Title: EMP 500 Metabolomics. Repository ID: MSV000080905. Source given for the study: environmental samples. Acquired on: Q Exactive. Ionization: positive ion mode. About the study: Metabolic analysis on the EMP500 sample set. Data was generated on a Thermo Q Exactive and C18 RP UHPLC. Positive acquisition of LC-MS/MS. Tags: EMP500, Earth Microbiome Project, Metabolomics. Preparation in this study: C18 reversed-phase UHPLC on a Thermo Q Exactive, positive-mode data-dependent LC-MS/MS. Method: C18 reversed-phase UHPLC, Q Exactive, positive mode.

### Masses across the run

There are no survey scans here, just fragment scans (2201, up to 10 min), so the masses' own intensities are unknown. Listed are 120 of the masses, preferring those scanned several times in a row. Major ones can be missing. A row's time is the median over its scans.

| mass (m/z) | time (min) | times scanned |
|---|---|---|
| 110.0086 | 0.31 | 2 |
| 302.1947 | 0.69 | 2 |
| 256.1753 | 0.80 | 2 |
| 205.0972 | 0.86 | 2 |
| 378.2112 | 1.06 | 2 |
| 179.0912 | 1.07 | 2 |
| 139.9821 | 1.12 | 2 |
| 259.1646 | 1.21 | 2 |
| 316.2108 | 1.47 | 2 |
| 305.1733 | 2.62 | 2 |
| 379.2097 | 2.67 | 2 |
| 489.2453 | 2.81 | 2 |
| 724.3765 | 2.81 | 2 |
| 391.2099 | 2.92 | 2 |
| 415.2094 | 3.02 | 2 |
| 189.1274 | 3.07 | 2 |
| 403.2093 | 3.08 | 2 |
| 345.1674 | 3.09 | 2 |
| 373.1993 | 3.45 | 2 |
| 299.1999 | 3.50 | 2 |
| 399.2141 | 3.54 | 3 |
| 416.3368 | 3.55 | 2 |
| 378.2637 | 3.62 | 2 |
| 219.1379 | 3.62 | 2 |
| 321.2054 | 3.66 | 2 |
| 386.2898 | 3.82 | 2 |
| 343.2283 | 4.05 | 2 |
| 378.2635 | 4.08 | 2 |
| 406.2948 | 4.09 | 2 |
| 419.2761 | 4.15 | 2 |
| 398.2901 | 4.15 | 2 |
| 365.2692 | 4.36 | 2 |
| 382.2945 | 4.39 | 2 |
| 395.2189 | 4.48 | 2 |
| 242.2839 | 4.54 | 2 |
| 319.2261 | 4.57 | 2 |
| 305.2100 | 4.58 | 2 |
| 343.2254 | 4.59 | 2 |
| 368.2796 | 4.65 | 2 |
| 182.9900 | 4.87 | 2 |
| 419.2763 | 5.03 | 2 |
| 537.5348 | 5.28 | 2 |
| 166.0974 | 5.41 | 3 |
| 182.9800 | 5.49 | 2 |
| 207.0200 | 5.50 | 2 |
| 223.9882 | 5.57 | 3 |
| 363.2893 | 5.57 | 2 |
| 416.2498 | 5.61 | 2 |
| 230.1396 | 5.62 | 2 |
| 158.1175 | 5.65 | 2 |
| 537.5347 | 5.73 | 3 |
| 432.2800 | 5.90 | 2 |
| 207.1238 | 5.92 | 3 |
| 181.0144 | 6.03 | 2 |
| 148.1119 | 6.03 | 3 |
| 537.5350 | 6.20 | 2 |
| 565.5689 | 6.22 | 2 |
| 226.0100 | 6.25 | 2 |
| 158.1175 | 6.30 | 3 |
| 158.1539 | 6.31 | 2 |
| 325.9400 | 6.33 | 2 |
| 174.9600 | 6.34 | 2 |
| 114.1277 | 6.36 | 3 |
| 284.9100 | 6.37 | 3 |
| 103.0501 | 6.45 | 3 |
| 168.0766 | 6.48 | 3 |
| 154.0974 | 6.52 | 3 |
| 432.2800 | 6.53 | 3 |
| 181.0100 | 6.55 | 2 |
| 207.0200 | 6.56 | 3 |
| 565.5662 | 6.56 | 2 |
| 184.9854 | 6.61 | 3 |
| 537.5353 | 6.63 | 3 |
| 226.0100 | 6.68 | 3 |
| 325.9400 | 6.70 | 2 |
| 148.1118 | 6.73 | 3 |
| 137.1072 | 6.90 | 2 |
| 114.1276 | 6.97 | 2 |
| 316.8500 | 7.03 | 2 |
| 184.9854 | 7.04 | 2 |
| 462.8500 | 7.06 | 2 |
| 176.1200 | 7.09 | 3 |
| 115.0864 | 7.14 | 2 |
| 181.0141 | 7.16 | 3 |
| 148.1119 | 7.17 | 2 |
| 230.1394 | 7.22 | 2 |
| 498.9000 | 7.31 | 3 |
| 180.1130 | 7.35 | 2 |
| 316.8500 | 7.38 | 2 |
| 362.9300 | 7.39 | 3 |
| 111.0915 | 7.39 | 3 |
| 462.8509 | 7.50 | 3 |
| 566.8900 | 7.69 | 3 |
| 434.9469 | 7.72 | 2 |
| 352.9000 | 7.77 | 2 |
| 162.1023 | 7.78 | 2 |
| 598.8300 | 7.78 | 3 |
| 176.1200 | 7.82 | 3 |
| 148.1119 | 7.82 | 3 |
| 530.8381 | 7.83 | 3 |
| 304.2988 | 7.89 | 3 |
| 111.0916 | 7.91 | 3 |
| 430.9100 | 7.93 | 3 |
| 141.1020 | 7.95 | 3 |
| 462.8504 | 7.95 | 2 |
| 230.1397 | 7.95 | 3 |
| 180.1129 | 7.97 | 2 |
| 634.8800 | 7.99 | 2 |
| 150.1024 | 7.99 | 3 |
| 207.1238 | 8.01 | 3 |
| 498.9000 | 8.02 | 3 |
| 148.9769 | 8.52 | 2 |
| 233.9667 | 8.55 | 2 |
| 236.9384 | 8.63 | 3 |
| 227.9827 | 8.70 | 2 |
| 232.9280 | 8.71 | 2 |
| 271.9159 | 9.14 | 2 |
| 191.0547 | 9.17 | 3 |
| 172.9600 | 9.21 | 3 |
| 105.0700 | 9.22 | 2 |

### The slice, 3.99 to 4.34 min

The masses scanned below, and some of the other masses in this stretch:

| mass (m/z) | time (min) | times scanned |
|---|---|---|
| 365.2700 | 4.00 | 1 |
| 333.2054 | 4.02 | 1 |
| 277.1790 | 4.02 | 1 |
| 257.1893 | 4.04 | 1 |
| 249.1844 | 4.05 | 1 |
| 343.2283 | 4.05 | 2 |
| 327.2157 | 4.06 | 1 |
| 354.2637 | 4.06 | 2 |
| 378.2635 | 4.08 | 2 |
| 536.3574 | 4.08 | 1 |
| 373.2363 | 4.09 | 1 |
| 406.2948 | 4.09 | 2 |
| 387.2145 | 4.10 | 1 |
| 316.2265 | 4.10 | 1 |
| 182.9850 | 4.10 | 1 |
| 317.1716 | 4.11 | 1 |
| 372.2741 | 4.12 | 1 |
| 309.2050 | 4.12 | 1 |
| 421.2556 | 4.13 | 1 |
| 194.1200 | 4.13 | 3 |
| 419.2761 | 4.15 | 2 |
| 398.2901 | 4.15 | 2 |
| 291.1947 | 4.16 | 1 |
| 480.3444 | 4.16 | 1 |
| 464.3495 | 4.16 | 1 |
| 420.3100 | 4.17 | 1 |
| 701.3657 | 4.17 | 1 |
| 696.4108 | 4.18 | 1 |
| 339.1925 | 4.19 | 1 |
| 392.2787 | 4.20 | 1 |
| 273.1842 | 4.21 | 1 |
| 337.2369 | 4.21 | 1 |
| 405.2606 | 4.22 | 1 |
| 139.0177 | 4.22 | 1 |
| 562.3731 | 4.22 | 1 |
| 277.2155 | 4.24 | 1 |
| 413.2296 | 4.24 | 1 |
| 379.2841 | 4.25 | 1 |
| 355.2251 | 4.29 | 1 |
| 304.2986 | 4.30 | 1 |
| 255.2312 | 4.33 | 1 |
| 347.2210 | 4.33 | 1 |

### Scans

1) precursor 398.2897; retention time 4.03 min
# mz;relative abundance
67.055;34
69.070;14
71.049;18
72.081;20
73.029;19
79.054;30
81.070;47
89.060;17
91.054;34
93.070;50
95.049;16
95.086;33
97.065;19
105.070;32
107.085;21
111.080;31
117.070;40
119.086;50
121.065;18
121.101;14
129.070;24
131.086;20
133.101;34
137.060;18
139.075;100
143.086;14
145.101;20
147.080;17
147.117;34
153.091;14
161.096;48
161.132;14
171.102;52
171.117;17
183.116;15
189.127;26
C22H40NO5+; most likely C22H36O5 as [M+NH4]+. No structure assigned. (p = 0.85).
Peak assignments: m/z 189.127 C13H17O+; m/z 183.116 C14H15+; m/z 171.117 C13H15+; m/z 171.102 C9H15O3+; m/z 161.132 C12H17+; m/z 161.096 C11H13O+; m/z 153.091 C9H13O2+; m/z 147.117 C11H15+; m/z 147.080 C10H11O+; m/z 145.101 C11H13+; m/z 143.086 C11H11+; m/z 139.075 C8H11O2+; m/z 137.060 C8H9O2+; m/z 133.101 C10H13+; m/z 131.086 C10H11+; m/z 129.070 C10H9+; m/z 121.101 C9H13+; m/z 121.065 C8H9O+; m/z 119.086 C9H11+; m/z 117.070 C9H9+; m/z 111.080 C7H11O+; m/z 107.085 C8H11+; m/z 105.070 C8H9+; m/z 97.065 C6H9O+; m/z 95.086 C7H11+; m/z 95.049 C6H7O+; m/z 93.070 C7H9+; m/z 91.054 C7H7+; m/z 81.070 C6H9+; m/z 79.054 C6H7+; m/z 73.029 C3H5O2+; m/z 71.049 C4H7O+; m/z 69.070 C5H9+; m/z 67.055 C5H7+

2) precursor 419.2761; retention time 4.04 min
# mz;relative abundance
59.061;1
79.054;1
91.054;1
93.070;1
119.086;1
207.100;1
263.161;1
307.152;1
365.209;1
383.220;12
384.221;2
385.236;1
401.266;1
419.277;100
Composition C23H40NaO5+; not identified further. This scan alone may not settle the call.

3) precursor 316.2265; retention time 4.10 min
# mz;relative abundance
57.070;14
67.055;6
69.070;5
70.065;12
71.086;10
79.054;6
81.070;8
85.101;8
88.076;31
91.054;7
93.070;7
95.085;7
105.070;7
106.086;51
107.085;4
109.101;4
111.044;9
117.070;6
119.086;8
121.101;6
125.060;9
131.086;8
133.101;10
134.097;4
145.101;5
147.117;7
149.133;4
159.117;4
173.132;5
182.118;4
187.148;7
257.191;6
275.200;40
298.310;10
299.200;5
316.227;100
Composition C20H30NO2+; not identified further. (p = 1.00).
Peak assignments: m/z 316.227 precursor; m/z 299.200 C20H27O2+; m/z 275.200 C18H27O2+; m/z 257.191 C18H25O+; m/z 187.148 C14H19+; m/z 182.118 C10H16NO2+; m/z 173.132 C13H17+; m/z 159.117 C12H15+; m/z 149.133 C11H17+; m/z 147.117 C11H15+; m/z 145.101 C11H13+; m/z 133.101 C10H13+; m/z 131.086 C10H11+; m/z 125.060 C7H9O2+; m/z 121.101 C9H13+; m/z 119.086 C9H11+; m/z 117.070 C9H9+; m/z 111.044 C6H7O2+; m/z 109.101 C8H13+; m/z 107.085 C8H11+; m/z 105.070 C8H9+; m/z 95.085 C7H11+; m/z 93.070 C7H9+; m/z 91.054 C7H7+; m/z 85.101 C6H13+; m/z 81.070 C6H9+; m/z 79.054 C6H7+; m/z 71.086 C5H11+; m/z 69.070 C5H9+; m/z 67.055 C5H7+; m/z 57.070 C4H9+

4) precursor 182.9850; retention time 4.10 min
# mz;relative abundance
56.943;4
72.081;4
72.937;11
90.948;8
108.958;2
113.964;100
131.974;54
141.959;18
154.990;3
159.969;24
Reads as inorganic or metal-containing ion. (p = 0.80)

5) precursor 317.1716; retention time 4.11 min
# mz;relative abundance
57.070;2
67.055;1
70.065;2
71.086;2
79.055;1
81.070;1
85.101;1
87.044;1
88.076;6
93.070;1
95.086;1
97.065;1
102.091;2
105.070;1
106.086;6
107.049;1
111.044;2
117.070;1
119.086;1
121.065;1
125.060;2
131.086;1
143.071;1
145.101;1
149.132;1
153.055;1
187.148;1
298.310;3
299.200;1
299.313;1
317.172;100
By mass alone: 153.055 C8H9O3+, 149.132 C11H17+, 145.101 C11H13+, 143.071 C7H11O3+, 131.086 C10H11+, 125.060 C7H9O2+, 121.065 C8H9O+, 119.086 C9H11+, 117.070 C9H9+, 111.044 C6H7O2+, 107.049 C7H7O+, 106.086 C4H12NO2+, 105.070 C8H9+, 102.091 C5H12NO+, 97.065 C6H9O+, 95.086 C7H11+, 93.070 C7H9+, 88.076 C4H10NO+, 87.044 C4H7O2+, 85.101 C6H13+, 81.070 C6H9+, 79.055 C6H7+, 71.086 C5H11+, 70.065 C4H8N+, 67.055 C5H7+, 57.070 C4H9+.

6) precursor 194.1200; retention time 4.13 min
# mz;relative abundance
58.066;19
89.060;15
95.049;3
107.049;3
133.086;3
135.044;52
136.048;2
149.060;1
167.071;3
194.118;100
C11H16NO2+; most likely C11H15NO2 as [M+H]+. No structure assigned. (p = 0.82).
Ranked candidates for C11H15NO2 [M+H]+: 0.20 Butyl 4-aminobenzoate, CCCCOC(=O)c1ccc(N)cc1; 0.04 pentyl pyridine-4-carboxylate, CCCCCOC(=O)c1ccncc1; 0.76 not listed
Peak assignments: m/z 194.118 precursor; m/z 135.044 C8H7O2+; m/z 107.049 C7H7O+; m/z 95.049 C6H7O+; m/z 58.066 C3H8N+

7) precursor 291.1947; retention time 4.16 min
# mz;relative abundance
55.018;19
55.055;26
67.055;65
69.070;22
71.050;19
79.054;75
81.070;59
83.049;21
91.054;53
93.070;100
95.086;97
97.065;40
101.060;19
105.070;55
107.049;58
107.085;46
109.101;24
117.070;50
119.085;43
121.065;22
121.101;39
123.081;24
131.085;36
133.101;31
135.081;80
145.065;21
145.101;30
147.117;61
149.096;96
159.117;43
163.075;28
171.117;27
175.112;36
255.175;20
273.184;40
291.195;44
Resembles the [M+H]+ spectrum of FA 18:4;O (m/z 293.2111); the precursor differs by -H2. Likely C18H26O3, observed as [M+H]+. Probably two fewer hydrogens (one more ring or double bond); the site is not known. The link is tentative.
Peak assignments: m/z 291.195 precursor; m/z 273.184 C18H25O2+; m/z 255.175 C18H23O+; m/z 175.112 C12H15O+; m/z 171.117 C13H15+; m/z 159.117 C12H15+; m/z 149.096 C10H13O+; m/z 147.117 C11H15+; m/z 145.101 C11H13+; m/z 135.081 C9H11O+; m/z 133.101 C10H13+; m/z 131.085 C10H11+; m/z 123.081 C8H11O+; m/z 121.101 C9H13+; m/z 121.065 C8H9O+; m/z 119.085 C9H11+; m/z 117.070 C9H9+; m/z 109.101 C8H13+; m/z 107.085 C8H11+; m/z 107.049 C7H7O+; m/z 105.070 C8H9+; m/z 97.065 C6H9O+; m/z 95.086 C7H11+; m/z 93.070 C7H9+; m/z 91.054 C7H7+; m/z 83.049 C5H7O+; m/z 81.070 C6H9+; m/z 79.054 C6H7+; m/z 71.050 C4H7O+; m/z 69.070 C5H9+; m/z 67.055 C5H7+; m/z 55.055 C4H7+; m/z 55.018 C3H3O+

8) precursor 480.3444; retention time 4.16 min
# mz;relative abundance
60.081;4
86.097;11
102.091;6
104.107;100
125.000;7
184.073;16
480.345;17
Composition C24H51NO6P+; not identified further. (p = 1.00). Likely class: Glycerophospholipids.
Peak assignments: m/z 480.345 precursor; m/z 184.073 C5H15NO4P+; m/z 125.000 C2H6O4P+; m/z 104.107 C5H14NO+; m/z 102.091 C5H12NO+; m/z 86.097 C5H12N+

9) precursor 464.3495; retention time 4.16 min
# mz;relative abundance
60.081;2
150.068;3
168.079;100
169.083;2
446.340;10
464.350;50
Composition C24H51NO5P+; not identified further. (p = 0.99).
Peak assignments: m/z 464.350 precursor; m/z 446.340 C24H49NO4P+; m/z 168.079 C5H15NO3P+

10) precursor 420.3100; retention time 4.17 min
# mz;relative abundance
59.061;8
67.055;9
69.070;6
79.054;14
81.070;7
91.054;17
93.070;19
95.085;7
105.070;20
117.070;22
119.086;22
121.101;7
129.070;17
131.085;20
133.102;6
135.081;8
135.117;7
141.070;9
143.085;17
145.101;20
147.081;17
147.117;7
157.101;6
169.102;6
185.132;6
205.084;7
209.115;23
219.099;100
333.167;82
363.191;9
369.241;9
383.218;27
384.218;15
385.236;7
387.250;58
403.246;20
Best ion formula, uncertain: C25H42NO4+.

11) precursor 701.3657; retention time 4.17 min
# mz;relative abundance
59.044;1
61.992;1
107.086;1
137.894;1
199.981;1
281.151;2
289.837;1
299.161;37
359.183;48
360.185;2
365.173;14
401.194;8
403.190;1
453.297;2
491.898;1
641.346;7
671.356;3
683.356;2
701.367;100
Mass differences fit C2H4O2 to 641.346. Ranked ion formulas (unconfirmed): C40H54NaO9+ 0.36.

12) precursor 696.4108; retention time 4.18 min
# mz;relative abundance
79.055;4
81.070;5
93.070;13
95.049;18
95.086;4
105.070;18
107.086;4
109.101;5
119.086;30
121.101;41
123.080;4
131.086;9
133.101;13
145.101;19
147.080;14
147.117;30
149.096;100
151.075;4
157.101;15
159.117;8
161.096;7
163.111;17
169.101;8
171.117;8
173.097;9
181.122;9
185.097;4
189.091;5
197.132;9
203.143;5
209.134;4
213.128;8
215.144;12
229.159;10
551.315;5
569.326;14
By mass alone: 171.117 C13H15+, 169.101 C13H13+, 159.117 C12H15+, 157.101 C12H13+, 149.096 C10H13O+, 147.117 C11H15+, 145.101 C11H13+, 133.101 C10H13+, 131.086 C10H11+, 121.101 C9H13+, 119.086 C9H11+, 105.070 C8H9+, 95.049 C6H7O+, 93.070 C7H9+. Ranked ion formulas (unconfirmed): C40H58NO9+ 0.38.

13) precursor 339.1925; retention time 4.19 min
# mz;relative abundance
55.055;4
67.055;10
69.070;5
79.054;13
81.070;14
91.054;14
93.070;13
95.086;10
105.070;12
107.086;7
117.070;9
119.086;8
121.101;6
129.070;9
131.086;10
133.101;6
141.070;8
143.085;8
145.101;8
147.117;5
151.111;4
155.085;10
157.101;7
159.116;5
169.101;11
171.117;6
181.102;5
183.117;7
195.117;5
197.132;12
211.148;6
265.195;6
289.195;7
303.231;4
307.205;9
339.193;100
Composition C20H28NaO3+; not identified further. Another ion of the same compound would help confirm this. (p = 0.98).
Peak assignments: m/z 339.193 precursor; m/z 265.195 C20H25+; m/z 211.148 C16H19+; m/z 197.132 C15H17+; m/z 195.117 C15H15+; m/z 183.117 C14H15+; m/z 181.102 C14H13+; m/z 171.117 C13H15+; m/z 169.101 C13H13+; m/z 159.116 C12H15+; m/z 157.101 C12H13+; m/z 155.085 C12H11+; m/z 151.111 C10H15O+; m/z 147.117 C11H15+; m/z 145.101 C11H13+; m/z 143.085 C11H11+; m/z 141.070 C11H9+; m/z 133.101 C10H13+; m/z 131.086 C10H11+; m/z 129.070 C10H9+; m/z 121.101 C9H13+; m/z 119.086 C9H11+; m/z 117.070 C9H9+; m/z 107.086 C8H11+; m/z 105.070 C8H9+; m/z 95.086 C7H11+; m/z 93.070 C7H9+; m/z 91.054 C7H7+; m/z 81.070 C6H9+; m/z 79.054 C6H7+; m/z 69.070 C5H9+; m/z 67.055 C5H7+; m/z 55.055 C4H7+

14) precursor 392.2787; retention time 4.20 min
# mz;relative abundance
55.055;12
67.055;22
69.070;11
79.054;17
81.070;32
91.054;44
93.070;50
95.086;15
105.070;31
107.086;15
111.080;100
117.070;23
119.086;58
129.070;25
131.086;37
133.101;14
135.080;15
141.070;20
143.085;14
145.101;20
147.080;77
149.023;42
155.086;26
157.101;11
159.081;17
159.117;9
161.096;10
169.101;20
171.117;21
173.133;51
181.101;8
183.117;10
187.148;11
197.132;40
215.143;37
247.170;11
C23H38NO4+; most likely C23H34O4 as [M+NH4]+. No structure assigned. (p = 0.98). Likely class: Fatty Acyls.
Peak assignments: m/z 247.170 C16H23O2+; m/z 215.143 C15H19O+; m/z 197.132 C15H17+; m/z 187.148 C14H19+; m/z 183.117 C14H15+; m/z 181.101 C14H13+; m/z 173.133 C13H17+; m/z 171.117 C13H15+; m/z 169.101 C13H13+; m/z 161.096 C11H13O+; m/z 159.117 C12H15+; m/z 159.081 C11H11O+; m/z 157.101 C12H13+; m/z 155.086 C12H11+; m/z 149.023 C8H5O3+; m/z 147.080 C10H11O+; m/z 145.101 C11H13+; m/z 143.085 C11H11+; m/z 141.070 C11H9+; m/z 135.080 C9H11O+; m/z 133.101 C10H13+; m/z 131.086 C10H11+; m/z 129.070 C10H9+; m/z 119.086 C9H11+; m/z 117.070 C9H9+; m/z 111.080 C7H11O+; m/z 107.086 C8H11+; m/z 105.070 C8H9+; m/z 95.086 C7H11+; m/z 93.070 C7H9+; m/z 91.054 C7H7+; m/z 81.070 C6H9+; m/z 79.054 C6H7+; m/z 69.070 C5H9+; m/z 67.055 C5H7+; m/z 55.055 C4H7+

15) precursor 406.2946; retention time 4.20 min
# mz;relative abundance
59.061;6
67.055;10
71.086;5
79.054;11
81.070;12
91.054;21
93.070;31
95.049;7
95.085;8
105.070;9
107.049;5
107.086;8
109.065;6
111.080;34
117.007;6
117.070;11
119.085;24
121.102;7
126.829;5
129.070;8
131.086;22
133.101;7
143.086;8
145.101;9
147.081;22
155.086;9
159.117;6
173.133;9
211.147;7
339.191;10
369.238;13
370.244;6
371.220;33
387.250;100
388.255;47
Best ion formula, uncertain: C24H40NO4+.

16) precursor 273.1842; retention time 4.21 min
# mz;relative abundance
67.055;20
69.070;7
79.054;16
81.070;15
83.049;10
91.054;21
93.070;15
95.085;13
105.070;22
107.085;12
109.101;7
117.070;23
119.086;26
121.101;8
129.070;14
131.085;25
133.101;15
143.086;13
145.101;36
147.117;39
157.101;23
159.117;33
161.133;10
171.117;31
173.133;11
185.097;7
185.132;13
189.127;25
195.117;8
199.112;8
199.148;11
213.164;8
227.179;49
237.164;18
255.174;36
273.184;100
Elutes with scan 7, and together they fit one molecule, C18H26O3, as [M+H]+ there and [M+H-H2O]+ here. That would make the ion C18H25O2+.
Peak assignments: m/z 273.184 precursor; m/z 255.174 C18H23O+; m/z 237.164 C18H21+; m/z 227.179 C17H23+; m/z 213.164 C16H21+; m/z 199.148 C15H19+; m/z 199.112 C14H15O+; m/z 195.117 C15H15+; m/z 189.127 C13H17O+; m/z 185.132 C14H17+; m/z 185.097 C13H13O+; m/z 173.133 C13H17+; m/z 171.117 C13H15+; m/z 161.133 C12H17+; m/z 159.117 C12H15+; m/z 157.101 C12H13+; m/z 147.117 C11H15+; m/z 145.101 C11H13+; m/z 143.086 C11H11+; m/z 133.101 C10H13+; m/z 131.085 C10H11+; m/z 129.070 C10H9+; m/z 121.101 C9H13+; m/z 119.086 C9H11+; m/z 117.070 C9H9+; m/z 109.101 C8H13+; m/z 107.085 C8H11+; m/z 105.070 C8H9+; m/z 95.085 C7H11+; m/z 93.070 C7H9+; m/z 91.054 C7H7+; m/z 83.049 C5H7O+; m/z 81.070 C6H9+; m/z 79.054 C6H7+; m/z 69.070 C5H9+; m/z 67.055 C5H7+

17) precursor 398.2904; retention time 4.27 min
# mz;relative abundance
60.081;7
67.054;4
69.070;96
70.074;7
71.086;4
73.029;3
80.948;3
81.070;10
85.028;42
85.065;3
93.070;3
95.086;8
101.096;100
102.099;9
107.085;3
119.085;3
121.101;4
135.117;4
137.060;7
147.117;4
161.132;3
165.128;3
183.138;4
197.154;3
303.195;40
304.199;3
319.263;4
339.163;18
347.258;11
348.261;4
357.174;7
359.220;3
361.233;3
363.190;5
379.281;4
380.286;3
[M+H]+ of CAR 15:2;O, C22H39NO5 (rule-based lipid annotation).
Peak assignments: m/z 303.195 C19H27O3+; m/z 183.138 C11H19O2+; m/z 147.117 C11H15+; m/z 137.060 C8H9O2+; m/z 101.096 C6H13O+; m/z 95.086 C7H11+; m/z 85.028 C4H5O2+; m/z 81.070 C6H9+; m/z 69.070 C5H9+; m/z 67.054 C5H7+; m/z 60.081 C3H10N+

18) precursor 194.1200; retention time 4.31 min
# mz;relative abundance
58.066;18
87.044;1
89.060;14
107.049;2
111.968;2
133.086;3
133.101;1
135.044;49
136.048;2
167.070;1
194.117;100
C11H16NO2+; most likely C11H15NO2 as [M+H]+. No structure assigned. (p = 0.83).
Ranked candidates for C11H15NO2 [M+H]+: 0.20 Butyl 4-aminobenzoate, CCCCOC(=O)c1ccc(N)cc1; 0.04 pentyl pyridine-4-carboxylate, CCCCCOC(=O)c1ccncc1; 0.76 not listed
Peak assignments: m/z 194.117 precursor; m/z 135.044 C8H7O2+; m/z 107.049 C7H7O+; m/z 58.066 C3H8N+

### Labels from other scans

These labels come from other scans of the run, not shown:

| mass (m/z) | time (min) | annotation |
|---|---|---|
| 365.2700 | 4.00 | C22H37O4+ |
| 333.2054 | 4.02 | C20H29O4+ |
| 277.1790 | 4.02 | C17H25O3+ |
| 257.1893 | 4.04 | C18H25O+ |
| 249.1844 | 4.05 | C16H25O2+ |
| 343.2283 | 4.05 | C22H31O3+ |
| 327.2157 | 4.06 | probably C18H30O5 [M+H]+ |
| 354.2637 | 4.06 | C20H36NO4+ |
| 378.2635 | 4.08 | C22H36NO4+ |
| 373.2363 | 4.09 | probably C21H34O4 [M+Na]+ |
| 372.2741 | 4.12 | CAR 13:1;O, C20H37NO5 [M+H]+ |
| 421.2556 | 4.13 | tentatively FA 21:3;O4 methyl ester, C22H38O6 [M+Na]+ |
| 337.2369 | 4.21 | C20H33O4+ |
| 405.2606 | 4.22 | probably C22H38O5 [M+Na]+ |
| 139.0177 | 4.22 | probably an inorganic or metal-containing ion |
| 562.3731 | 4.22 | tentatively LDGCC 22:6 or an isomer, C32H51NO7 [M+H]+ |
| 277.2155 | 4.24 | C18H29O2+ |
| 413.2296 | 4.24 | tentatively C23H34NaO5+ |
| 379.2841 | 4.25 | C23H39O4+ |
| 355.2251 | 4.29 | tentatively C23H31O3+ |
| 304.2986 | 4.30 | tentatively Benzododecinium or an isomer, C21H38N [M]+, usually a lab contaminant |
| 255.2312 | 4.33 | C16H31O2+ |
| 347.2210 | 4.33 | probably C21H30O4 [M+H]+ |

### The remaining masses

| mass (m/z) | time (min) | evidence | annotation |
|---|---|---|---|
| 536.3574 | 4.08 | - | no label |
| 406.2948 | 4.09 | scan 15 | tentatively C24H40NO4+ |
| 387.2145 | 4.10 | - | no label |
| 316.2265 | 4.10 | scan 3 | C20H30NO2+ |
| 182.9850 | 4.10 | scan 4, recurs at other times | probably an inorganic or metal-containing ion (perhaps background, or a peak's tail) |
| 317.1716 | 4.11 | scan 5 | no label |
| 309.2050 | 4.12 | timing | probably [M+H-H2O]+ of the molecule that gives 327.2157 (C18H30O5) |
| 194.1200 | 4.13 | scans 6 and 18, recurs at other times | probably C11H15NO2 [M+H]+ (perhaps background, or a peak's tail) |
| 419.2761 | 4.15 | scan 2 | probably C23H40NaO5+ |
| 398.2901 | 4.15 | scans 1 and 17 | CAR 15:2;O, C22H39NO5 [M+H]+ |
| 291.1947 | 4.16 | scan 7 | probably C18H26O3 [M+H]+ |
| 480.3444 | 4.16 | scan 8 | C24H51NO6P+ |
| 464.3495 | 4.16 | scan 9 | C24H51NO5P+ |
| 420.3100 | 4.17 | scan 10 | tentatively C25H42NO4+ |
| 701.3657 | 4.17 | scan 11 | no label |
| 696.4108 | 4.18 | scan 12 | no label |
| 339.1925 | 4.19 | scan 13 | probably C20H28NaO3+ |
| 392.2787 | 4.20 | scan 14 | probably C23H34O4 [M+NH4]+ |
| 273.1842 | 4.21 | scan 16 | C18H25O2+ |

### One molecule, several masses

- At 4.06 min, 2 masses probably come from one molecule, C18H30O5: 327.2157 [M+H]+ and 309.2050 [M+H-H2O]+.